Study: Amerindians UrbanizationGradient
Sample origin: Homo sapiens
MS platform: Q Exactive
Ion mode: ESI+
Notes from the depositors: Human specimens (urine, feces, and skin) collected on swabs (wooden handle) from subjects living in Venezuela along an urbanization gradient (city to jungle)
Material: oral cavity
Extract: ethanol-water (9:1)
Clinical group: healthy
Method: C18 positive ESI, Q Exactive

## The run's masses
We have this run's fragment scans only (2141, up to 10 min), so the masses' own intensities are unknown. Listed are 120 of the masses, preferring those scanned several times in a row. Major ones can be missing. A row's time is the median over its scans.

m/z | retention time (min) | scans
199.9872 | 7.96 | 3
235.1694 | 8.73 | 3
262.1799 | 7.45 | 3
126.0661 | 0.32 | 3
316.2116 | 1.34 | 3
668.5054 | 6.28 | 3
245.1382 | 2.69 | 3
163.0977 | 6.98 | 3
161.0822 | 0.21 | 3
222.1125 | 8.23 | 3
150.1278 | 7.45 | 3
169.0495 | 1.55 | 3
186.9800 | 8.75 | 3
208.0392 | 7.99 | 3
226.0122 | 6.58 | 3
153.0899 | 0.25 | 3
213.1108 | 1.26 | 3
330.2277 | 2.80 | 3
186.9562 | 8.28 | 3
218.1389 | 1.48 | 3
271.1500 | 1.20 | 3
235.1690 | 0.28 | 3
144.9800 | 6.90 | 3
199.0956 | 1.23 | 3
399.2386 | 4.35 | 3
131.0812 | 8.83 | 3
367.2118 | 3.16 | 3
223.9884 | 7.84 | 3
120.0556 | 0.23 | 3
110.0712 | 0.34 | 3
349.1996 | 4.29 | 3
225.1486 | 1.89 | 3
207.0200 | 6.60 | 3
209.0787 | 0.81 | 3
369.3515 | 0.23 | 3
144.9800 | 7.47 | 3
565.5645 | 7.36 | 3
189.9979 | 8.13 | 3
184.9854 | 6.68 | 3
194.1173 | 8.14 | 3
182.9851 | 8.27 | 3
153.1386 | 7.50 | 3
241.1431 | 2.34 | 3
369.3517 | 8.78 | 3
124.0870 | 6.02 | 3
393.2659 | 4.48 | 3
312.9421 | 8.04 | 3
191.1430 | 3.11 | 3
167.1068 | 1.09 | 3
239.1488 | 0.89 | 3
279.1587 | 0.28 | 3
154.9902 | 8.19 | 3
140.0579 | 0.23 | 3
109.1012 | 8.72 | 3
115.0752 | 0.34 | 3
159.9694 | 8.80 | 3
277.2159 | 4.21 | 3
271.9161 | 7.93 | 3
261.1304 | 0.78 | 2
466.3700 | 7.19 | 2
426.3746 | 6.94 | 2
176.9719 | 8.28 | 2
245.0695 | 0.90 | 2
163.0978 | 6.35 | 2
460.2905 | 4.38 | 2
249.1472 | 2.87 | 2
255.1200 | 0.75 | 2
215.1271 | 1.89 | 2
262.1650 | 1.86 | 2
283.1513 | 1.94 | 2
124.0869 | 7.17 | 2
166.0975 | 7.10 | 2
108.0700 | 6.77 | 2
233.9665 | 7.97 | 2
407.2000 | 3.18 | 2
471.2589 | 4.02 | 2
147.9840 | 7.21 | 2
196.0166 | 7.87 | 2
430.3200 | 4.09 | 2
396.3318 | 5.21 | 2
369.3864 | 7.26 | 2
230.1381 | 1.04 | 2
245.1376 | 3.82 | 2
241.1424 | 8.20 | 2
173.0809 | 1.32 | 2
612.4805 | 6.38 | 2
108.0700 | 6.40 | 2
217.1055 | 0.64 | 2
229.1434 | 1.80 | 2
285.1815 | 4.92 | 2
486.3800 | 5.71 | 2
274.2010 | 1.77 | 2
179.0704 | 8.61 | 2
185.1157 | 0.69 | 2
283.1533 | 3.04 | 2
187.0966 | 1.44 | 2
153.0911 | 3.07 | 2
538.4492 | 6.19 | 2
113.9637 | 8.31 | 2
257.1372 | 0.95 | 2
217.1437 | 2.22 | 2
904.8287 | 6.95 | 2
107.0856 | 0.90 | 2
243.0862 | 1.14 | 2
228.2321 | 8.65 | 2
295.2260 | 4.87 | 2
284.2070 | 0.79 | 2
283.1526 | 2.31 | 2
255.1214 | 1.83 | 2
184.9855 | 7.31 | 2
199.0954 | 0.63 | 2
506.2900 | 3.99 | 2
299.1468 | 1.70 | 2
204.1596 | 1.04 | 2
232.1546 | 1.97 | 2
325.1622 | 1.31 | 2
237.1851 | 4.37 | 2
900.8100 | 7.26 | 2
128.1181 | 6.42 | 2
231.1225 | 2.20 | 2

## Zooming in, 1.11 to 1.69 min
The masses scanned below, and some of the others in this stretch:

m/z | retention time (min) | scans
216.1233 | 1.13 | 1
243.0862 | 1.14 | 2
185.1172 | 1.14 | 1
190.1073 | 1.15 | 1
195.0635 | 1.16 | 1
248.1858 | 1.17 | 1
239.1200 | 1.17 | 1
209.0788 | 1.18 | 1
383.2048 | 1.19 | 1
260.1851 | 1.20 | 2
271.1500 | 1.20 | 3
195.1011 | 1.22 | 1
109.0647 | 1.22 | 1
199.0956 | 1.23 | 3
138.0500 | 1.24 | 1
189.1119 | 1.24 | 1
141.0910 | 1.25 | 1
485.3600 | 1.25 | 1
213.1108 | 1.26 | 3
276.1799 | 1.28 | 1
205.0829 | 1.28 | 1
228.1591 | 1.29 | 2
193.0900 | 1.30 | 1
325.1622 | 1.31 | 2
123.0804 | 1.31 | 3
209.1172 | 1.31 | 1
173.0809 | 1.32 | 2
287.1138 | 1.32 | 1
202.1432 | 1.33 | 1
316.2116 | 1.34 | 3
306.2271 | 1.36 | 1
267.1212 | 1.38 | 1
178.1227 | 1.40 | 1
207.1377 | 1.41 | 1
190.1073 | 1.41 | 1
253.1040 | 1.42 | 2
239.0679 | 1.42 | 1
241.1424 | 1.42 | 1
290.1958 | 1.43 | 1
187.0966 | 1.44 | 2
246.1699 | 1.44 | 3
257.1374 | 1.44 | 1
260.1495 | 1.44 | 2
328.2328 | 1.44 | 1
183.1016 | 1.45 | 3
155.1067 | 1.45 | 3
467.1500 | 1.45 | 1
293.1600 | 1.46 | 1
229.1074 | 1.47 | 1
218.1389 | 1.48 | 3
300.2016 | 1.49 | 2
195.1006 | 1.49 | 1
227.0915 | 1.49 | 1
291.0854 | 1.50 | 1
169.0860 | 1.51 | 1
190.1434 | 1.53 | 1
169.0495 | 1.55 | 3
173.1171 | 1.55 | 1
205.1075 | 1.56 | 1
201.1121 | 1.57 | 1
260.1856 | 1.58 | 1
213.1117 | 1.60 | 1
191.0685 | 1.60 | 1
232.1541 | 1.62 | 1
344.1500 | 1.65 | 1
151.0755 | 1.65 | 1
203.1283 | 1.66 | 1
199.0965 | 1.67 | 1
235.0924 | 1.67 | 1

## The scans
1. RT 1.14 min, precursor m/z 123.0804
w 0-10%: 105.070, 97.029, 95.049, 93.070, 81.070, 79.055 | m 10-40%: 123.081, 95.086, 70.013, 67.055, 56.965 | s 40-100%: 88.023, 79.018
C8H11O+; most likely C8H10O as [M+H]+. No structure assigned. Confidence 0.98.
Fragment ions:
- m/z 67.055 C5H7+ (C3H4O lost)
- m/z 79.018 C5H3O+ (C3H8 lost)
- m/z 79.055 C6H7+ (C2H4O lost)
- m/z 81.070 C6H9+ (C2H2O lost)
- m/z 93.070 C7H9+ (CH2O lost)
- m/z 95.049 C6H7O+ (C2H4 lost)
- m/z 95.086 C7H11+ (CO lost)

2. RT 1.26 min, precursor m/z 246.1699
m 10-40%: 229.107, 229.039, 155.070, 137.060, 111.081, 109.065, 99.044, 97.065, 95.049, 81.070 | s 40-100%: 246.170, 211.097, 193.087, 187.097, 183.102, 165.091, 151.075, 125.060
Ion formula C12H24NO4+; adduct and structure open. Confidence 0.96.
Fragment ions:
- m/z 81.070 C6H9+
- m/z 95.049 C6H7O+
- m/z 97.065 C6H9O+
- m/z 99.044 C5H7O2+
- m/z 109.065 C7H9O+
- m/z 111.081 C7H11O+
- m/z 125.060 C7H9O2+
- m/z 151.075 C9H11O2+
- m/z 165.091 C10H13O2+
- m/z 183.102 C10H15O3+
- m/z 187.097 C9H15O4+ (C3H9N lost)
- m/z 246.170 C12H24NO4+ (precursor)

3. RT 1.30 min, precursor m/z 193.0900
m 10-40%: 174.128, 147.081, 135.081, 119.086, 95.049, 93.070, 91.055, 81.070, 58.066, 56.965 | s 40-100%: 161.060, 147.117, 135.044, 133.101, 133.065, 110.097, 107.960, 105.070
Not annotated.

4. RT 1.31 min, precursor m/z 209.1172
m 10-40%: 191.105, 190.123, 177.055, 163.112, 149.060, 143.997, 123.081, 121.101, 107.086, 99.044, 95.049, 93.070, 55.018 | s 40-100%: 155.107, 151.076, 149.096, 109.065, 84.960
Ion formula C12H17O3+; adduct and structure open. Confidence 1.00.
Fragment ions:
- m/z 55.018 C3H3O+
- m/z 93.070 C7H9+
- m/z 95.049 C6H7O+
- m/z 99.044 C5H7O2+
- m/z 107.086 C8H11+
- m/z 109.065 C7H9O+
- m/z 149.060 C9H9O2+ (C3H8O lost)
- m/z 149.096 C10H13O+ (C2H4O2 lost)
- m/z 151.076 C9H11O2+ (C3H6O lost)
- m/z 155.107 C9H15O2+ (C3H2O lost)
- m/z 163.112 C11H15O+ (CH2O2 lost)

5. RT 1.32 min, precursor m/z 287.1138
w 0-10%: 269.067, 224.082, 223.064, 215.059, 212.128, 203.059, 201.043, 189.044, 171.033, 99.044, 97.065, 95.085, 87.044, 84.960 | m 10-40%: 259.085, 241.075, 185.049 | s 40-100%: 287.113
Ion formula probably C14H15N4O3+.

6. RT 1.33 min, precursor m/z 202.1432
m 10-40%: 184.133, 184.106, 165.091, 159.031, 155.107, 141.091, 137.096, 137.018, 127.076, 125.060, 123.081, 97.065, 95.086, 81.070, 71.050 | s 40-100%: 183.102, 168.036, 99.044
Ion formula probably C10H20NO3+. Confidence 0.81.
Fragment ions:
- m/z 71.050 C4H7O+
- m/z 81.070 C6H9+
- m/z 95.086 C7H11+
- m/z 97.065 C6H9O+
- m/z 99.044 C5H7O2+
- m/z 125.060 C7H9O2+
- m/z 127.076 C7H11O2+ (C3H9NO lost)
- m/z 137.096 C9H13O+
- m/z 141.091 C8H13O2+ (C2H7NO lost)
- m/z 155.107 C9H15O2+ (CH5NO lost)
- m/z 184.133 C10H18NO2+ (H2O lost)

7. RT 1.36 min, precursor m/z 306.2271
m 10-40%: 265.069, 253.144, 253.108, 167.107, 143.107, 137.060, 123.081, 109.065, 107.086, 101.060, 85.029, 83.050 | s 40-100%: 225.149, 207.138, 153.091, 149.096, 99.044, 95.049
C15H32NO5+; most likely C15H28O5 as [M+NH4]+. No structure assigned. A better scan would help confirm this. Confidence 0.76.
Fragment ions:
- m/z 83.050 C5H7O+
- m/z 85.029 C4H5O2+
- m/z 95.049 C6H7O+
- m/z 99.044 C5H7O2+
- m/z 101.060 C5H9O2+
- m/z 107.086 C8H11+
- m/z 109.065 C7H9O+
- m/z 137.060 C8H9O2+
- m/z 143.107 C8H15O2+
- m/z 149.096 C10H13O+
- m/z 153.091 C9H13O2+
- m/z 167.107 C10H15O2+
- m/z 207.138 C13H19O2+
- m/z 225.149 C13H21O3+

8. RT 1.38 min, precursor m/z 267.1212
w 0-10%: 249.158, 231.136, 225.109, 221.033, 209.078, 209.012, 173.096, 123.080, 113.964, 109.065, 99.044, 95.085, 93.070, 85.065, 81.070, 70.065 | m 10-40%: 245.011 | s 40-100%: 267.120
Low-mass fragments fit 99.044 C5H7O2+, 95.085 C7H11+, 93.070 C7H9+, 81.070 C6H9+, 70.065 C4H8N+. Commonly read as 70.065 (proline immonium), though other structures fit.

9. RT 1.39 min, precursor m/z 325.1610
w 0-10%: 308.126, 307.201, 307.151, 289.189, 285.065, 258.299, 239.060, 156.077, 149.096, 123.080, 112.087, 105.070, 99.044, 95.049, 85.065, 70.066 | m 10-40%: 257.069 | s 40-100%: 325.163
Neutral losses: H2O to 307.151. Low-mass fragments fit 112.087 C5H10N3+, 105.070 C8H9+, 70.066 C4H8N+. Commonly read as 70.066 (proline immonium), though other structures fit.

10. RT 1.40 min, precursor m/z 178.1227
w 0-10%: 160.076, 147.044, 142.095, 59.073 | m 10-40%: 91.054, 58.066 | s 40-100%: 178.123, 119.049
Ion formula C11H16NO+; adduct and structure open. Confidence 1.00.
Fragment ions:
- m/z 58.066 C3H8N+
- m/z 91.054 C7H7+ (C4H9NO lost)
- m/z 119.049 C8H7O+ (C3H9N lost)
- m/z 178.123 C11H16NO+ (precursor)
Candidates for C11H16NO [M]+, with the chance of each:
- (3-formylphenyl)methyl-trimethylazanium, C[N+](C)(C)Cc1cccc(C=O)c1 30%
- (2-formylphenyl)methyl-trimethylazanium, C[N+](C)(C)Cc1ccccc1C=O 27%
- trimethyl(phenacyl)azanium, C[N+](C)(C)CC(=O)c1ccccc1 16%
- (4-formylphenyl)methyl-trimethylazanium, C[N+](C)(C)Cc1ccc(C=O)cc1 4%
- something else 23%

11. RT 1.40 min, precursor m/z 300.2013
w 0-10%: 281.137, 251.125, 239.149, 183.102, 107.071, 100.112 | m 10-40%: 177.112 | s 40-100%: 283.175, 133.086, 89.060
C12H26O7, seen as [M+NH4]+; assigned to Hexaethylene glycol, OCCOCCOCCOCCOCCOCCO. Confidence 0.93. Likely class: Organooxygen compounds.
Fragment ions:
- m/z 89.060 C4H9O2+
- m/z 183.102 C10H15O3+
- m/z 283.175 C12H27O7+ (NH3 lost)
Candidates for C12H26O7 [M+NH4]+, with the chance of each:
- Hexaethylene glycol, OCCOCCOCCOCCOCCOCCO 93%
- something else 7%

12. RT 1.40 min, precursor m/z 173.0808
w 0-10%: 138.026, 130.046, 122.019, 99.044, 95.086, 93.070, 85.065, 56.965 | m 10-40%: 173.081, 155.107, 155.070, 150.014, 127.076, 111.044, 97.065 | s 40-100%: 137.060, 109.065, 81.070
Ion formula C8H13O4+; adduct and structure open. Confidence 1.00.
Fragment ions:
- m/z 81.070 C6H9+ (C2H4O4 lost)
- m/z 85.065 C5H9O+ (C3H4O3 lost)
- m/z 93.070 C7H9+ (CH4O4 lost)
- m/z 95.086 C7H11+ (CH2O4 lost)
- m/z 97.065 C6H9O+ (C2H4O3 lost)
- m/z 99.044 C5H7O2+ (C3H6O2 lost)
- m/z 109.065 C7H9O+ (CH2O2 + H2O lost)
- m/z 111.044 C6H7O2+ (C2H6O2 lost)
- m/z 127.076 C7H11O2+ (CH2O2 lost)
- m/z 137.060 C8H9O2+ (2 H2O lost)
- m/z 155.070 C8H11O3+ (H2O lost)
- m/z 173.081 C8H13O4+ (precursor)

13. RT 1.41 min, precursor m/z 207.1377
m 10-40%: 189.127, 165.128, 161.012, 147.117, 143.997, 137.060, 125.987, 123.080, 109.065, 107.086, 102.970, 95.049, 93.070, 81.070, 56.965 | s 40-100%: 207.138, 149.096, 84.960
Ion formula C13H19O2+; adduct and structure open. Confidence 1.00.
Fragment ions:
- m/z 81.070 C6H9+
- m/z 93.070 C7H9+
- m/z 95.049 C6H7O+
- m/z 107.086 C8H11+
- m/z 109.065 C7H9O+ (C6H10O lost)
- m/z 137.060 C8H9O2+ (C5H10 lost)
- m/z 147.117 C11H15+ (C2H4O2 lost)
- m/z 149.096 C10H13O+ (C3H6O lost)
- m/z 165.128 C11H17O+ (C2H2O lost)
- m/z 189.127 C13H17O+ (H2O lost)
- m/z 207.138 C13H19O2+ (precursor)

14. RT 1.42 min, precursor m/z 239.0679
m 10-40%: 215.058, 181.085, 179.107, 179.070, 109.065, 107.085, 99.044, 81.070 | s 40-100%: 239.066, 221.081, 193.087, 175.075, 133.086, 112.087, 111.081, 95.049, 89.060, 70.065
Low-mass fragments fit 89.060 C4H9O2+, 81.070 C6H9+, 70.065 C4H8N+. Commonly read as 89.060 (polyethylene glycol unit), 70.065 (proline immonium), though other structures fit.

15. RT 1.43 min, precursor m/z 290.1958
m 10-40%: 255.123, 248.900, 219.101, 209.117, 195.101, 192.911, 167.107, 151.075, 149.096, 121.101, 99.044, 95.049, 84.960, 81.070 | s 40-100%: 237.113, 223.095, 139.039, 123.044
Low-mass fragments fit 81.070 C6H9+.

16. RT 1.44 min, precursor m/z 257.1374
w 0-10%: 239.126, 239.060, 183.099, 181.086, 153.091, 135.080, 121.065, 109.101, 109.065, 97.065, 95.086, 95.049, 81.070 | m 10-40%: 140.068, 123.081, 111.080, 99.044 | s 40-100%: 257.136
Neutral losses: H2O to 239.126, C6H10O4 to 111.080, C6H10O5 to 95.086. Low-mass fragments fit 109.101 C8H13+, 95.086 C7H11+, 81.070 C6H9+.

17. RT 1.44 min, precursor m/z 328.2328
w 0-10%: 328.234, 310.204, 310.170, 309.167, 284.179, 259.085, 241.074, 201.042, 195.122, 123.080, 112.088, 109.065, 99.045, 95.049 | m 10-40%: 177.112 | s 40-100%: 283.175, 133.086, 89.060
Tentatively CCOCCOCCOCCOCCOCCOCCO (C14H30O7, [M+NH4]+). Confidence 0.60. Likely class: Organooxygen compounds.
Fragment ions:
- m/z 89.060 C4H9O2+
- m/z 95.049 C6H7O+
- m/z 99.045 C5H7O2+
- m/z 109.065 C7H9O+
- m/z 177.112 C8H17O4+
- m/z 195.122 C8H19O5+
- m/z 283.175 C12H27O7+ (C2H7N lost)
- m/z 328.234 C14H34NO7+ (precursor)
Candidates for C14H30O7 [M+NH4]+, with the chance of each:
- CCOCCOCCOCCOCCOCCOCCO 60%
- something else 40%

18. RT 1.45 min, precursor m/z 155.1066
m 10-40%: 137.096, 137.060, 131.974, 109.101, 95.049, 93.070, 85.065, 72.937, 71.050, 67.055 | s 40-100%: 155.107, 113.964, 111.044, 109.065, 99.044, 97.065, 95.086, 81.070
Ion formula C9H15O2+; adduct and structure open. Confidence 1.00.
Fragment ions:
- m/z 67.055 C5H7+ (C4H8O2 lost)
- m/z 71.050 C4H7O+ (C5H8O lost)
- m/z 81.070 C6H9+ (C3H6O2 lost)
- m/z 85.065 C5H9O+ (C4H6O lost)
- m/z 93.070 C7H9+ (C2H6O2 lost)
- m/z 95.049 C6H7O+ (C3H8O lost)
- m/z 95.086 C7H11+ (C2H4O2 lost)
- m/z 97.065 C6H9O+ (C3H6O lost)
- m/z 99.044 C5H7O2+ (C4H8 lost)
- m/z 109.065 C7H9O+ (C2H6O lost)
- m/z 109.101 C8H13+ (CH2O2 lost)
- m/z 111.044 C6H7O2+ (C3H8 lost)
- m/z 137.096 C9H13O+ (H2O lost)
- m/z 155.107 C9H15O2+ (precursor)

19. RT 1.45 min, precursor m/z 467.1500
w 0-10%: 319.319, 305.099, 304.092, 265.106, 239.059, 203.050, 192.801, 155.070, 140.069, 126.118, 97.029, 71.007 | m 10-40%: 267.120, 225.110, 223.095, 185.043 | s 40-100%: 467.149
Neutral losses: C6H10O5 to 305.099. Low-mass fragments fit 97.029 C5H5O2+.

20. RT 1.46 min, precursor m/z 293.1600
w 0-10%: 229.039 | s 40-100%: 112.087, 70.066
Low-mass fragments fit 70.066 C4H8N+. Commonly read as 70.066 (proline immonium), though other structures fit. Candidate ion formulas, none certain: C14H21N4O3+, score 0.19.

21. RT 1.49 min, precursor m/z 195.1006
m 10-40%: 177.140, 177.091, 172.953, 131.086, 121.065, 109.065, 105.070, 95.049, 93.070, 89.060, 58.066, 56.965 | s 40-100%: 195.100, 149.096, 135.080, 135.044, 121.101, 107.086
Neutral losses: H2O to 177.091, CH2O2 to 149.096, CH2O2 + H2O to 131.086. Low-mass fragments fit 131.086 C10H11+, 121.065 C8H9O+, 107.086 C8H11+, 105.070 C8H9+, 93.070 C7H9+, 89.060 C4H9O2+, 58.066 C3H8N+. Commonly read as 89.060 (polyethylene glycol unit), though other structures fit.

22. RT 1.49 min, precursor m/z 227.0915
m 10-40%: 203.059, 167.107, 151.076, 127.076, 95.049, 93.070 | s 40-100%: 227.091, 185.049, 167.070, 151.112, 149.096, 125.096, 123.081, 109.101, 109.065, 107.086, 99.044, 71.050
C11H15O5+; most likely C11H14O5 as [M+H]+. No structure assigned. A better scan would help confirm this. Confidence 0.92.
Fragment ions:
- m/z 71.050 C4H7O+
- m/z 93.070 C7H9+
- m/z 95.049 C6H7O+
- m/z 99.044 C5H7O2+
- m/z 107.086 C8H11+
- m/z 109.065 C7H9O+
- m/z 109.101 C8H13+
- m/z 127.076 C7H11O2+
- m/z 149.096 C10H13O+ (CH2O4 lost)
- m/z 151.076 C9H11O2+ (C2H4O3 lost)
- m/z 167.070 C9H11O3+ (C2H4O2 lost)
- m/z 227.091 C11H15O5+ (precursor)
Candidates for C11H14O5 [M+H]+, with the chance of each:
- COc1cc(C(=O)CCO)cc(OC)c1O 22%
- 3-hydroxy-1-(2-hydroxy-4,5-dimethoxyphenyl)propan-1-one, COc1cc(O)c(C(=O)CCO)cc1OC 20%
- 3-hydroxy-1-(2-hydroxy-4,6-dimethoxyphenyl)propan-1-one, COc1cc(O)c(C(=O)CCO)c(OC)c1 5%
- 3-hydroxy-1-(3-hydroxy-4,5-dimethoxyphenyl)propan-1-one, COc1cc(C(=O)CCO)cc(O)c1OC 3%
- something else 50%

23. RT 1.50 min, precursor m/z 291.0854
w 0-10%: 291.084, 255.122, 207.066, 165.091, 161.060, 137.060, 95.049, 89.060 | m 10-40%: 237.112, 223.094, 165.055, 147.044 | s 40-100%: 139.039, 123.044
Formula C15H14O6, ion [M+H]+. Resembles epicatechin (O1c2cc(O)cc(O)c2CC(O)C1c1ccc(O)c(O)c1) but not peak for peak; possibly an isomer. The isomer 3`,4,4`,5,7-Pentahydroxyflavan (Oc1cc(O)c2c(c1)OC(c1ccc(O)c(O)c1)CC2O) fits about as well.
Fragment ions:
- m/z 95.049 C6H7O+
- m/z 123.044 C7H7O2+
- m/z 139.039 C7H7O3+
- m/z 147.044 C9H7O2+
- m/z 161.060 C10H9O2+
- m/z 165.055 C9H9O3+
- m/z 207.066 C11H11O4+ (C4H4O2 lost)
- m/z 291.084 C15H15O6+ (precursor)

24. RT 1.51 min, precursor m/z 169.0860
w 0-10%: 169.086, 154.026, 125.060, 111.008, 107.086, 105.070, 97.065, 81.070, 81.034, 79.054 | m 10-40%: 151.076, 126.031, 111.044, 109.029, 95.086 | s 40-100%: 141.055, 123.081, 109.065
Ion formula C9H13O3+; adduct and structure open. Confidence 1.00.
Fragment ions:
- m/z 79.054 C6H7+ (C3H6O3 lost)
- m/z 81.034 C5H5O+ (C4H8O2 lost)
- m/z 81.070 C6H9+ (C3H4O3 lost)
- m/z 95.086 C7H11+ (C2H2O3 lost)
- m/z 105.070 C8H9+ (CH2O2 + H2O lost)
- m/z 107.086 C8H11+ (CH2O3 lost)
- m/z 109.029 C6H5O2+ (C3H8O lost)
- m/z 109.065 C7H9O+ (C2H4O2 lost)
- m/z 111.008 C5H3O3+ (C4H10 lost)
- m/z 111.044 C6H7O2+ (C3H6O lost)
- m/z 125.060 C7H9O2+ (C2H4O lost)
- m/z 126.031 C6H6O3+•
- m/z 141.055 C7H9O3+ (C2H4 lost)
- m/z 151.076 C9H11O2+ (H2O lost)
- m/z 169.086 C9H13O3+ (precursor)

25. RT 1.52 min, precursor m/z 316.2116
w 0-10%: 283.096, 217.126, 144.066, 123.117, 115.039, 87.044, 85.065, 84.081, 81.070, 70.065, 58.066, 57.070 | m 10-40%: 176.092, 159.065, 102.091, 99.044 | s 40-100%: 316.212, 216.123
Tentatively COC(=O)CCC(=O)OCCN1C(C)(C)CC(O)CC1(C)C (C16H29NO5, [M+H]+). Confidence 0.64.
Fragment ions:
- m/z 58.066 C3H8N+
- m/z 70.065 C4H8N+
- m/z 81.070 C6H9+
- m/z 84.081 C5H10N+
- m/z 85.065 C5H9O+
- m/z 87.044 C4H7O2+
- m/z 99.044 C5H7O2+
- m/z 102.091 C5H12NO+
- m/z 115.039 C5H7O3+
- m/z 123.117 C9H15+
- m/z 159.065 C7H11O4+
- m/z 176.092 C7H14NO4+
- m/z 216.123 C10H18NO4+
- m/z 316.212 C16H30NO5+ (precursor)
Candidates for C16H29NO5 [M+H]+, with the chance of each:
- COC(=O)CCC(=O)OCCN1C(C)(C)CC(O)CC1(C)C 64%
- C=C(CC(=O)OC)OOCCN1C(C)(C)CC(O)CC1(C)C 6%
- COC(=O)CCC(=O)OCCN1C(C)(C)CCC(O)C1(C)C 3%
- something else 27%

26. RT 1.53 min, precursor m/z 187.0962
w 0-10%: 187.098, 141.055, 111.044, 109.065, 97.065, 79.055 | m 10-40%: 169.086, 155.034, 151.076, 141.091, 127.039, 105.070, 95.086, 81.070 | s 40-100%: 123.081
Ion formula C9H15O4+; adduct and structure open. Confidence 1.00.
Fragment ions:
- m/z 79.055 C6H7+
- m/z 81.070 C6H9+
- m/z 95.086 C7H11+ (C2H4O4 lost)
- m/z 105.070 C8H9+
- m/z 109.065 C7H9O+ (C2H6O3 lost)
- m/z 111.044 C6H7O2+ (C3H8O2 lost)
- m/z 127.039 C6H7O3+ (C3H8O lost)
- m/z 141.055 C7H9O3+ (C2H6O lost)
- m/z 141.091 C8H13O2+ (CH2O2 lost)
- m/z 151.076 C9H11O2+ (2 H2O lost)
- m/z 169.086 C9H13O3+ (H2O lost)
- m/z 187.098 C9H15O4+ (precursor)

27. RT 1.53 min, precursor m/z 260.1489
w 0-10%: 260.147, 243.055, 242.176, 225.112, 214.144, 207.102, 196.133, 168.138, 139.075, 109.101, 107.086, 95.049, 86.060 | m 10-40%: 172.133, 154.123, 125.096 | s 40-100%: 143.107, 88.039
Ion formula C12H22NO5+; adduct and structure open. Confidence 0.99.
Fragment ions:
- m/z 86.060 C4H8NO+
- m/z 88.039 C3H6NO2+
- m/z 109.101 C8H13+
- m/z 143.107 C8H15O2+
- m/z 154.123 C9H16NO+
- m/z 168.138 C10H18NO+ (C2H4O4 lost)
- m/z 172.133 C9H18NO2+ (C3H4O3 lost)
- m/z 196.133 C11H18NO2+ (CH2O2 + H2O lost)
- m/z 207.102 C12H15O3+ (2 H2O + NH3 lost)
- m/z 214.144 C11H20NO3+ (CH2O2 lost)
- m/z 225.112 C12H17O4+ (H2O + NH3 lost)
- m/z 260.147 C12H22NO5+ (precursor)

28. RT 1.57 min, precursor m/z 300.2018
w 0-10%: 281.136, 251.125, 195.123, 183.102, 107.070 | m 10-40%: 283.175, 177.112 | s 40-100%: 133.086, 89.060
C12H26O7, seen as [M+NH4]+; assigned to Hexaethylene glycol, OCCOCCOCCOCCOCCOCCO. Confidence 0.93. Likely class: Organooxygen compounds.
Fragment ions:
- m/z 89.060 C4H9O2+
- m/z 183.102 C10H15O3+
- m/z 283.175 C12H27O7+ (NH3 lost)
Candidates for C12H26O7 [M+NH4]+, with the chance of each:
- Hexaethylene glycol, OCCOCCOCCOCCOCCOCCO 93%
- something else 7%

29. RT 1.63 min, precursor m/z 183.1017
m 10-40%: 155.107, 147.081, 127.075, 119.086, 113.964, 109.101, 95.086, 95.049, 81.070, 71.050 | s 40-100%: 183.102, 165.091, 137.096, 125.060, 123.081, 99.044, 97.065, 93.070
Ion formula C10H15O3+; adduct and structure open. Confidence 1.00.
Fragment ions:
- m/z 71.050 C4H7O+
- m/z 81.070 C6H9+
- m/z 93.070 C7H9+ (C3H6O3 lost)
- m/z 95.049 C6H7O+ (C4H8O2 lost)
- m/z 95.086 C7H11+ (C3H4O3 lost)
- m/z 97.065 C6H9O+ (C4H6O2 lost)
- m/z 99.044 C5H7O2+ (C5H8O lost)
- m/z 109.101 C8H13+ (C2H2O3 lost)
- m/z 119.086 C9H11+ (CH2O2 + H2O lost)
- m/z 125.060 C7H9O2+ (C3H6O lost)
- m/z 127.075 C7H11O2+ (C3H4O lost)
- m/z 137.096 C9H13O+ (CH2O2 lost)
- m/z 147.081 C10H11O+ (2 H2O lost)
- m/z 155.107 C9H15O2+ (CO lost)
- m/z 165.091 C10H13O2+ (H2O lost)
- m/z 183.102 C10H15O3+ (precursor)

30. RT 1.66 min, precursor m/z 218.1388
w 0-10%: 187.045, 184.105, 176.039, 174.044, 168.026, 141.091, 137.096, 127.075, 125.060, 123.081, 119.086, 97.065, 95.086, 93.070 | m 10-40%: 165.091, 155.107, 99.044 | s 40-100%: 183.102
Ion formula C10H20NO4+; adduct and structure open. Confidence 1.00.
Fragment ions:
- m/z 93.070 C7H9+
- m/z 95.086 C7H11+
- m/z 97.065 C6H9O+
- m/z 99.044 C5H7O2+
- m/z 119.086 C9H11+
- m/z 125.060 C7H9O2+
- m/z 127.075 C7H11O2+ (C3H9NO2 lost)
- m/z 137.096 C9H13O+
- m/z 141.091 C8H13O2+ (C2H7NO2 lost)
- m/z 155.107 C9H15O2+ (CH5NO2 lost)
- m/z 165.091 C10H13O2+ (2 H2O + NH3 lost)
- m/z 183.102 C10H15O3+ (H2O + NH3 lost)

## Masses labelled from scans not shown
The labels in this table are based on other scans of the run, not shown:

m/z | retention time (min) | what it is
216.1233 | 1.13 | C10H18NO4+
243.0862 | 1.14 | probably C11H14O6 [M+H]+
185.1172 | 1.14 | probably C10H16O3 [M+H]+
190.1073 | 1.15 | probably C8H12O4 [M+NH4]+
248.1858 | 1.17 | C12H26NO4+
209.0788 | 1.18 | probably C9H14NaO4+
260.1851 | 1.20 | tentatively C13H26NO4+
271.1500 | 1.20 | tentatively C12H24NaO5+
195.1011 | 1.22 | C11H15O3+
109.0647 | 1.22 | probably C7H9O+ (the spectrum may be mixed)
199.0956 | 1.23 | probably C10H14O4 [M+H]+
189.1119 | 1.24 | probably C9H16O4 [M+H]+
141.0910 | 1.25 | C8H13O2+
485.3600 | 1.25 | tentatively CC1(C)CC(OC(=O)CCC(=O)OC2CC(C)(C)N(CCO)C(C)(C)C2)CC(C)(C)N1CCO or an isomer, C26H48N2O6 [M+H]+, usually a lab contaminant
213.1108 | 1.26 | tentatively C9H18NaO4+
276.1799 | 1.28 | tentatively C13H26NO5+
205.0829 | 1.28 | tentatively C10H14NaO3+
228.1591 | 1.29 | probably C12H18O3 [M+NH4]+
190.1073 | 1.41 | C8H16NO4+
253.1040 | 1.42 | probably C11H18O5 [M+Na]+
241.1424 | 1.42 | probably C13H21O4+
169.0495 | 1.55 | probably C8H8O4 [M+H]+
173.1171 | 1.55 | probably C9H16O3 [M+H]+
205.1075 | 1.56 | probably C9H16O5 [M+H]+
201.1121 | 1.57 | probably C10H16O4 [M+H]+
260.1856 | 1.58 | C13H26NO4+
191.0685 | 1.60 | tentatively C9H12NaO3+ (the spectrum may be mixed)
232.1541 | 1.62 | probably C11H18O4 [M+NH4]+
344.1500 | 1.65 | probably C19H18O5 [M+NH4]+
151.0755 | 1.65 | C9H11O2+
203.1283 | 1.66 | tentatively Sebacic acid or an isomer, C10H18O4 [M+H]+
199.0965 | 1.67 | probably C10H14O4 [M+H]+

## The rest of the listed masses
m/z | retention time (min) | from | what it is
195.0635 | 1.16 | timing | probably [M+Na]+ of the molecule that gives 190.1073 (C8H12O4)
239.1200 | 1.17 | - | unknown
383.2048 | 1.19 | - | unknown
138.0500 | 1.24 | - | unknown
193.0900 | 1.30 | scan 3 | unknown
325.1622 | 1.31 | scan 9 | unknown
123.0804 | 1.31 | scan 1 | probably C8H10O [M+H]+
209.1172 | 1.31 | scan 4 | C12H17O3+
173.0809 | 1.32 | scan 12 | C8H13O4+
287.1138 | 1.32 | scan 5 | tentatively C14H15N4O3+
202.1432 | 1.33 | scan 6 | tentatively C10H20NO3+
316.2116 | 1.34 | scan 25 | tentatively COC(=O)CCC(=O)OCCN1C(C)(C)CC(O)CC1(C)C, C16H29NO5 [M+H]+, usually a lab contaminant
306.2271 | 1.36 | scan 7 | probably C15H28O5 [M+NH4]+
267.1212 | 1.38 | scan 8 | unknown
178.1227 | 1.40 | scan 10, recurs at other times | C11H16NO+ (perhaps background, or a peak's tail)
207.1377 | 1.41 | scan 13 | C13H19O2+
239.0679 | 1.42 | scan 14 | unknown
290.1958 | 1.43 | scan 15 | unknown
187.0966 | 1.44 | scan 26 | C9H15O4+
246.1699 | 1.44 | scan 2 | C12H24NO4+
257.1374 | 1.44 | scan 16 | unknown
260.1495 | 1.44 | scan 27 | C12H22NO5+
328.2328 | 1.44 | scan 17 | tentatively CCOCCOCCOCCOCCOCCOCCO, C14H30O7 [M+NH4]+, usually a lab contaminant
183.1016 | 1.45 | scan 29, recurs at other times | C10H15O3+ (perhaps background, or a peak's tail)
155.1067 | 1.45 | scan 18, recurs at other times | C9H15O2+ (perhaps background, or a peak's tail)
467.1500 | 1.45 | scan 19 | unknown
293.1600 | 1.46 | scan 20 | unknown
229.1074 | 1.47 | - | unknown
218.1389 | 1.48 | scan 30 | C10H20NO4+
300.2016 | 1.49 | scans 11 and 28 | Hexaethylene glycol, C12H26O7 [M+NH4]+, usually a lab contaminant
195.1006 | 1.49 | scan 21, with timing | probably [M+Na]+ of the molecule that gives 173.1171 (C9H16O3)
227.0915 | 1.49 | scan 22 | probably C11H14O5 [M+H]+
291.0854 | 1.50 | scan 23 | tentatively epicatechin or an isomer, C15H14O6 [M+H]+
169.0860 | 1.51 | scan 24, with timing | probably [M+H-2H2O]+ of the molecule that gives 205.1075 (C9H16O5)
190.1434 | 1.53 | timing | probably [M+NH4]+ of the molecule that gives 173.1171 (C9H16O3)
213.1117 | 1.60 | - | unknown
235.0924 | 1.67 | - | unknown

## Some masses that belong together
- At 1.15 min, 2 masses probably come from one molecule, C8H12O4: 190.1073 [M+NH4]+ and 195.0635 [M+Na]+.
- At 1.55 min, 3 masses probably come from one molecule, C9H16O3: 173.1171 [M+H]+, 195.1006 [M+Na]+ and 190.1434 [M+NH4]+.
- At 1.56 min, 2 masses probably come from one molecule, C9H16O5: 205.1075 [M+H]+ and 169.0860 [M+H-2H2O]+.